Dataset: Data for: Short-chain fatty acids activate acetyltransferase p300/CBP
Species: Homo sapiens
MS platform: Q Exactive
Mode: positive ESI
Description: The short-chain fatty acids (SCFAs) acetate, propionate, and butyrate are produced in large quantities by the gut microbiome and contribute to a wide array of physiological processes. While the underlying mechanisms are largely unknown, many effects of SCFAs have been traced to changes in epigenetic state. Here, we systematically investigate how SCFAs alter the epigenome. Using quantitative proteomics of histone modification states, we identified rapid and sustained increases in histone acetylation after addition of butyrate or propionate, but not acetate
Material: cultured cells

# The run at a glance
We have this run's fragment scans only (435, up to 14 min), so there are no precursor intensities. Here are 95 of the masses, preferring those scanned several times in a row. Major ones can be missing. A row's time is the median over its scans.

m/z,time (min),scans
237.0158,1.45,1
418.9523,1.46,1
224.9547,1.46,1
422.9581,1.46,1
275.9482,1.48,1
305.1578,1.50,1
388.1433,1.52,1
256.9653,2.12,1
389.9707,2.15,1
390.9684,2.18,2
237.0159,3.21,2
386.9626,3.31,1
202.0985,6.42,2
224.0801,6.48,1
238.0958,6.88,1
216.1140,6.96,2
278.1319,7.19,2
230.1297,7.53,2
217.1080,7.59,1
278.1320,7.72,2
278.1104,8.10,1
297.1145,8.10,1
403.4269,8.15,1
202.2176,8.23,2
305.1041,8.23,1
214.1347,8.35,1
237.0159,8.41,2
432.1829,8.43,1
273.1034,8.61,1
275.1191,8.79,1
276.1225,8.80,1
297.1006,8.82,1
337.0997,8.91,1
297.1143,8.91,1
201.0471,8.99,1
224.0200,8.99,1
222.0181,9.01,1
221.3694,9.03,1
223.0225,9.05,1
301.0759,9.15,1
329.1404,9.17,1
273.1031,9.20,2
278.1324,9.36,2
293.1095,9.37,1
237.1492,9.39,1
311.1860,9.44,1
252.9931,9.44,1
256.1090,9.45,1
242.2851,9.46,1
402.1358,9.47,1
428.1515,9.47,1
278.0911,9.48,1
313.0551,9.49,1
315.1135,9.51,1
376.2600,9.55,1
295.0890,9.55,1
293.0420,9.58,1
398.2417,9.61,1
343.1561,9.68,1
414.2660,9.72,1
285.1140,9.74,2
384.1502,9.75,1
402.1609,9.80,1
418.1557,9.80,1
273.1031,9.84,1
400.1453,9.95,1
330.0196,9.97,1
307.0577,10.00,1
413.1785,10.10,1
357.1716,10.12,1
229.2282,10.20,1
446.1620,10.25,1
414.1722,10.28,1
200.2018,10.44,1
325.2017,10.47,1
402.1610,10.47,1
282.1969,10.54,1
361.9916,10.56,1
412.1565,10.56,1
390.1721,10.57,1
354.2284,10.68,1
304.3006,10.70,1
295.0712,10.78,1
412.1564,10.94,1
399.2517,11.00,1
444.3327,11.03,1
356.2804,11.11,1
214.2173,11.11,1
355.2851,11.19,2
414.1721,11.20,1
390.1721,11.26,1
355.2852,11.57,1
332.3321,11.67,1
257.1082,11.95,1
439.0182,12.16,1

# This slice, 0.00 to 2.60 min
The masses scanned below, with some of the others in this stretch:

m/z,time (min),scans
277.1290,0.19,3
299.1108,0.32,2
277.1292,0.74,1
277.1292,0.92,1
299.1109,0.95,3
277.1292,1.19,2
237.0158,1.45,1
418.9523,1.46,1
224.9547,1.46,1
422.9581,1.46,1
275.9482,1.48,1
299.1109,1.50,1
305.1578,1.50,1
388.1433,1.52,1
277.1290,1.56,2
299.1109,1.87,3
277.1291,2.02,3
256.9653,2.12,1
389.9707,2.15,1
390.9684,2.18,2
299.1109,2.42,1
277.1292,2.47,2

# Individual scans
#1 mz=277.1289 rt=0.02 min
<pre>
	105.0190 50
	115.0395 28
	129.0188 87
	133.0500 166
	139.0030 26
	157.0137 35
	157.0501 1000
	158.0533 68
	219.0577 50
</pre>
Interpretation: Neutral formula C12H20O7 ([M+H]+); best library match Triethyl citrate, SMILES C(=O)(CC(O)(CC(=O)OCC)C(=O)OCC)OCC. (Organic acids and derivatives / Carboxylic acids and derivatives).
Peak assignments: 133.0500 = C5H9O4+ | 129.0188 = C5H5O4+ | 115.0395 = C5H7O3+ | 105.0190 = C3H5O4+

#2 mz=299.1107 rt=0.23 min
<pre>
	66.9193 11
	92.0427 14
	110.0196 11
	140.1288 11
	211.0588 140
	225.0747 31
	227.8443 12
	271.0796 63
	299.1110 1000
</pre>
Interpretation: Triethyl citrate, CCOC(=O)CC(O)(CC(=O)OCC)C(=O)OCC; C12H20O7, [M+Na]+. No standard was run. Confidence 0.91. Class: Carboxylic acids and derivatives.
Structure candidates for C12H20O7 [M+Na]+, most likely first: Triethyl citrate, CCOC(=O)CC(O)(CC(=O)OCC)C(=O)OCC: 0.91 | none of these: 0.09
Peak assignments: 299.1110 = C12H20NaO7+ precursor | 271.0796 = C10H16NaO7+ (C2H4 lost) | 225.0747 = C9H14NaO5+ (C3H6O2 lost) | 211.0588 = C8H12NaO5+ (C4H8O2 lost)

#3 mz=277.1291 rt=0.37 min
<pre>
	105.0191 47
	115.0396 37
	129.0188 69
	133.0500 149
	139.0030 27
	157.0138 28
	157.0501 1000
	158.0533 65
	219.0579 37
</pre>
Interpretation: Level 2: Triethyl citrate | C12H20O7 | [M+H]+ | CCOC(=O)CC(O)(CC(=O)OCC)C(=O)OCC. Class: Organic acids and derivatives / Carboxylic acids and derivatives.
Peak assignments: 133.0500 = C5H9O4+ | 129.0188 = C5H5O4+ | 115.0396 = C5H7O3+ | 105.0191 = C3H5O4+

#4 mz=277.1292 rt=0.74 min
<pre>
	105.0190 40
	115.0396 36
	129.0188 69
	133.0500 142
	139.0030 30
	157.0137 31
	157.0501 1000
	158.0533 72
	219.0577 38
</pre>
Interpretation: Level 2: Triethyl citrate | C12H20O7 | [M+H]+ | CCOC(=O)CC(O)(CC(=O)OCC)C(=O)OCC. (Organic acids and derivatives / Carboxylic acids and derivatives).
Peak assignments: 133.0500 = C5H9O4+ | 129.0188 = C5H5O4+ | 115.0396 = C5H7O3+ | 105.0190 = C3H5O4+

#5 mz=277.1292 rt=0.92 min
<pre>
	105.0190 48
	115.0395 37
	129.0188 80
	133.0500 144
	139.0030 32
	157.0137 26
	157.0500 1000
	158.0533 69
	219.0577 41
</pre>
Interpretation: Level 2: Triethyl citrate | C12H20O7 | [M+H]+ | CCOC(=O)CC(O)(CC(=O)OCC)C(=O)OCC Isomers are not excluded.
Peak assignments: 133.0500 = C5H9O4+ | 129.0188 = C5H5O4+ | 115.0395 = C5H7O3+ | 105.0190 = C3H5O4+

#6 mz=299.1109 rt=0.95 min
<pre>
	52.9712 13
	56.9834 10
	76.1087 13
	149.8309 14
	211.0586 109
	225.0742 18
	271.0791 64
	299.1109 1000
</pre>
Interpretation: Triethyl citrate, CCOC(=O)CC(O)(CC(=O)OCC)C(=O)OCC; C12H20O7, [M+Na]+. No standard was run. Confidence 0.91. Class: Carboxylic acids and derivatives.
Structure candidates for C12H20O7 [M+Na]+, most likely first: Triethyl citrate, CCOC(=O)CC(O)(CC(=O)OCC)C(=O)OCC: 0.91 | none of these: 0.09
Peak assignments: 299.1109 = C12H20NaO7+ precursor | 271.0791 = C10H16NaO7+ (C2H4 lost) | 225.0742 = C9H14NaO5+ (C3H6O2 lost) | 211.0586 = C8H12NaO5+ (C4H8O2 lost)

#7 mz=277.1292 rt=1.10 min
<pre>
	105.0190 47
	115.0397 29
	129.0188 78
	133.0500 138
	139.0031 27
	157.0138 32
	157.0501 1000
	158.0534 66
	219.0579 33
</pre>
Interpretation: Neutral formula C12H20O7 ([M+H]+); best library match Triethyl citrate, SMILES CCOC(=O)CC(O)(CC(=O)OCC)C(=O)OCC. Belongs to Organic acids and derivatives > Carboxylic acids and derivatives.
Peak assignments: 133.0500 = C5H9O4+ | 129.0188 = C5H5O4+ | 115.0397 = C5H7O3+ | 105.0190 = C3H5O4+

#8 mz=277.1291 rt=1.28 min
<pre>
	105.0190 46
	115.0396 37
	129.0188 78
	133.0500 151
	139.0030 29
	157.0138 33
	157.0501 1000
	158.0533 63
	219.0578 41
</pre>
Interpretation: [M+H]+, C12H20O7, CCOC(=O)CC(O)(CC(=O)OCC)C(=O)OCC, Triethyl citrate [level 2] No standard was run, so an isomer is possible. (Organic acids and derivatives / Carboxylic acids and derivatives).
Peak assignments: 133.0500 = C5H9O4+ | 129.0188 = C5H5O4+ | 115.0396 = C5H7O3+ | 105.0190 = C3H5O4+

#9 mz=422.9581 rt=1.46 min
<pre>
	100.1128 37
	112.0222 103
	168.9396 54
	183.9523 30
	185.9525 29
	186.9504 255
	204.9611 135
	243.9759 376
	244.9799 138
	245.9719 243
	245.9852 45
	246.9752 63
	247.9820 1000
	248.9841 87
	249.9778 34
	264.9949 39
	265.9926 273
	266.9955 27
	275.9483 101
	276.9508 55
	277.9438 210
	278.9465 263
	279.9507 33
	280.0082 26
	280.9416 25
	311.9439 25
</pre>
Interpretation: Reads as inorganic or metal-containing ion. Confidence 0.80.

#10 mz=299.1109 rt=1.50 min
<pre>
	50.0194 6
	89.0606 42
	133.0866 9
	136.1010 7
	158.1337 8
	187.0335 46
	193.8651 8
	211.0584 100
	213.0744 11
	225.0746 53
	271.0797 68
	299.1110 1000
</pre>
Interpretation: Triethyl citrate, CCOC(=O)CC(O)(CC(=O)OCC)C(=O)OCC or a close isomer (C12H20O7, [M+Na]+). Confidence 0.91. Class: Carboxylic acids and derivatives.
Structure candidates for C12H20O7 [M+Na]+, most likely first: Triethyl citrate, CCOC(=O)CC(O)(CC(=O)OCC)C(=O)OCC: 0.47 | none of these: 0.53
Peak assignments: 299.1110 = C12H20NaO7+ precursor | 271.0797 = C10H16NaO7+ (C2H4 lost) | 225.0746 = C9H14NaO5+ (C3H6O2 lost) | 213.0744 = C8H14NaO5+ (C4H6O2 lost) | 211.0584 = C8H12NaO5+ (C4H8O2 lost) | 133.0866 = C6H13O3+ | 89.0606 = C4H9O2+

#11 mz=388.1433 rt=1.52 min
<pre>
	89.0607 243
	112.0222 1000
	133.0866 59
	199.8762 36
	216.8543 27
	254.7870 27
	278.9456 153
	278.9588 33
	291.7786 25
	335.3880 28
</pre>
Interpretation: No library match. Formula candidates: C17H26NO7S+ 0.13. Fragments with one fitting formula: 133.0866 C6H13O3+.

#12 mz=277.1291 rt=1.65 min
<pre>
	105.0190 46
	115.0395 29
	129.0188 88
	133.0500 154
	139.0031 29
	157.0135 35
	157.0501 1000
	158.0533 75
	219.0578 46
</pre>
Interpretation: Putatively Triethyl citrate (C12H20O7, [M+H]+): CCOC(=O)CC(O)(CC(=O)OCC)C(=O)OCC Stereochemistry is not determined. Compound class: Organic acids and derivatives > Carboxylic acids and derivatives.
Peak assignments: 133.0500 = C5H9O4+ | 129.0188 = C5H5O4+ | 115.0395 = C5H7O3+ | 105.0190 = C3H5O4+

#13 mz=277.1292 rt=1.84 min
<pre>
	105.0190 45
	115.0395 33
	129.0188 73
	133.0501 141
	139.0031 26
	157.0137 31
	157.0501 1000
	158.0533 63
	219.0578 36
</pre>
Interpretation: Putatively Triethyl citrate (C12H20O7, [M+H]+): CCOC(=O)CC(O)(CC(=O)OCC)C(=O)OCC.
Peak assignments: 133.0501 = C5H9O4+ | 129.0188 = C5H5O4+ | 115.0395 = C5H7O3+ | 105.0190 = C3H5O4+

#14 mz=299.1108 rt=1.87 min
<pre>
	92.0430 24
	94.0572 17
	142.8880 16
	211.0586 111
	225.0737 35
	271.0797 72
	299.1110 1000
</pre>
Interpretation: Triethyl citrate, CCOC(=O)CC(O)(CC(=O)OCC)C(=O)OCC; C12H20O7, [M+Na]+. No standard was run. Confidence 0.91. Class: Carboxylic acids and derivatives.
Structure candidates for C12H20O7 [M+Na]+, most likely first: Triethyl citrate, CCOC(=O)CC(O)(CC(=O)OCC)C(=O)OCC: 0.91 | none of these: 0.09
Peak assignments: 299.1110 = C12H20NaO7+ precursor | 271.0797 = C10H16NaO7+ (C2H4 lost) | 225.0737 = C9H14NaO5+ (C3H6O2 lost) | 211.0586 = C8H12NaO5+ (C4H8O2 lost)

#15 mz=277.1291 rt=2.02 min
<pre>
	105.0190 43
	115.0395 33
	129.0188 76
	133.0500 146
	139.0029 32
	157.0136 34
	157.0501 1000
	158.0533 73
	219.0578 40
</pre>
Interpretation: Putatively Triethyl citrate (C12H20O7, [M+H]+): O=C(OCC)C(O)(CC(=O)OCC)CC(=O)OCC. Compound class: Organic acids and derivatives > Carboxylic acids and derivatives.
Peak assignments: 133.0500 = C5H9O4+ | 129.0188 = C5H5O4+ | 115.0395 = C5H7O3+ | 105.0190 = C3H5O4+

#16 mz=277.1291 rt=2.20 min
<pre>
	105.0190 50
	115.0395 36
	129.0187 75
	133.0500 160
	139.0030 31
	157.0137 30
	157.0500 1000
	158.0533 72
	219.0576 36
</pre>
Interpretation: Level 2: Triethyl citrate | C12H20O7 | [M+H]+ | CCOC(=O)CC(O)(CC(=O)OCC)C(=O)OCC.
Peak assignments: 133.0500 = C5H9O4+ | 129.0187 = C5H5O4+ | 115.0395 = C5H7O3+ | 105.0190 = C3H5O4+

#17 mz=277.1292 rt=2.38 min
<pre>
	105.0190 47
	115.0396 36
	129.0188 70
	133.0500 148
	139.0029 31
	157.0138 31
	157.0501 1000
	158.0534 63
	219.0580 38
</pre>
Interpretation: Triethyl citrate, C12H20O7, [M+H]+, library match (level 2). SMILES CCOC(=O)CC(O)(CC(=O)OCC)C(=O)OCC A positional isomer or stereoisomer could give the same spectrum.
Peak assignments: 133.0500 = C5H9O4+ | 129.0188 = C5H5O4+ | 115.0396 = C5H7O3+ | 105.0190 = C3H5O4+

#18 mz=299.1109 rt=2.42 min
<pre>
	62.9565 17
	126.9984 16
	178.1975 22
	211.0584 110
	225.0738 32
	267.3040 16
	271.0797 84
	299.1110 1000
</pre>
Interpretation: Triethyl citrate, CCOC(=O)CC(O)(CC(=O)OCC)C(=O)OCC; C12H20O7, [M+Na]+. No standard was run. Confidence 0.90. Class: Carboxylic acids and derivatives.
Structure candidates for C12H20O7 [M+Na]+, most likely first: Triethyl citrate, CCOC(=O)CC(O)(CC(=O)OCC)C(=O)OCC: 0.90 | none of these: 0.10
Peak assignments: 299.1110 = C12H20NaO7+ precursor | 271.0797 = C10H16NaO7+ (C2H4 lost) | 225.0738 = C9H14NaO5+ (C3H6O2 lost) | 211.0584 = C8H12NaO5+ (C4H8O2 lost)

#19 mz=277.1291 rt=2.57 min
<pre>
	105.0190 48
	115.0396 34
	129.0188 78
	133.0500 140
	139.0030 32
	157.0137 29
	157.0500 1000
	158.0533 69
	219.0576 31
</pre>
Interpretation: [M+H]+ of Triethyl citrate (C12H20O7); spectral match. C(C)OC(=O)CC(O)(CC(=O)OCC)C(=O)OCC Isomers are not excluded. Belongs to Organic acids and derivatives / Carboxylic acids and derivatives.
Peak assignments: 133.0500 = C5H9O4+ | 129.0188 = C5H5O4+ | 115.0396 = C5H7O3+ | 105.0190 = C3H5O4+

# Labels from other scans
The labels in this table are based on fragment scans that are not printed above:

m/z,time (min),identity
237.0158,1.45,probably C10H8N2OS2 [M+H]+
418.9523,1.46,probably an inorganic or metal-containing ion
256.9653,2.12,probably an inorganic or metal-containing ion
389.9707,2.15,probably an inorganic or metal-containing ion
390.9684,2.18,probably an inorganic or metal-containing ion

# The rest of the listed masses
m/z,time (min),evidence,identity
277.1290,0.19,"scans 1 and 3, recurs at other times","putatively Triethyl citrate, C12H20O7 [M+H]+, usually a lab contaminant (perhaps background, or a peak's tail)"
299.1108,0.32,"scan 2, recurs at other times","Triethyl citrate, C12H20O7 [M+Na]+, usually a lab contaminant (perhaps background, or a peak's tail)"
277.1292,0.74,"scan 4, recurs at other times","putatively Triethyl citrate, C12H20O7 [M+H]+, usually a lab contaminant (perhaps background, or a peak's tail)"
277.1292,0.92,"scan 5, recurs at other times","putatively Triethyl citrate, C12H20O7 [M+H]+, usually a lab contaminant (perhaps background, or a peak's tail)"
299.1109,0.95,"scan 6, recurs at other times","Triethyl citrate, C12H20O7 [M+Na]+, usually a lab contaminant (perhaps background, or a peak's tail)"
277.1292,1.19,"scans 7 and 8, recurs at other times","putatively Triethyl citrate, C12H20O7 [M+H]+, usually a lab contaminant (perhaps background, or a peak's tail)"
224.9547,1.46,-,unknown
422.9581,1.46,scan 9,probably an inorganic or metal-containing ion
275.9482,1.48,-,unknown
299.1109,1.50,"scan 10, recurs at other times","Triethyl citrate or an isomer, C12H20O7 [M+Na]+, usually a lab contaminant (perhaps background, or a peak's tail)"
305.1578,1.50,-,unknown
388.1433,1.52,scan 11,unknown
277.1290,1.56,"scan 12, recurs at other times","putatively Triethyl citrate, C12H20O7 [M+H]+, usually a lab contaminant (perhaps background, or a peak's tail)"
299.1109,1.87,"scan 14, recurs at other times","Triethyl citrate, C12H20O7 [M+Na]+, usually a lab contaminant (perhaps background, or a peak's tail)"
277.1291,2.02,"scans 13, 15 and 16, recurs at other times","putatively Triethyl citrate, C12H20O7 [M+H]+, usually a lab contaminant (perhaps background, or a peak's tail)"
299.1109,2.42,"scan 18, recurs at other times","Triethyl citrate, C12H20O7 [M+Na]+, usually a lab contaminant (perhaps background, or a peak's tail)"
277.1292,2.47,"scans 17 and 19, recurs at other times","putatively Triethyl citrate, C12H20O7 [M+H]+, usually a lab contaminant (perhaps background, or a peak's tail)"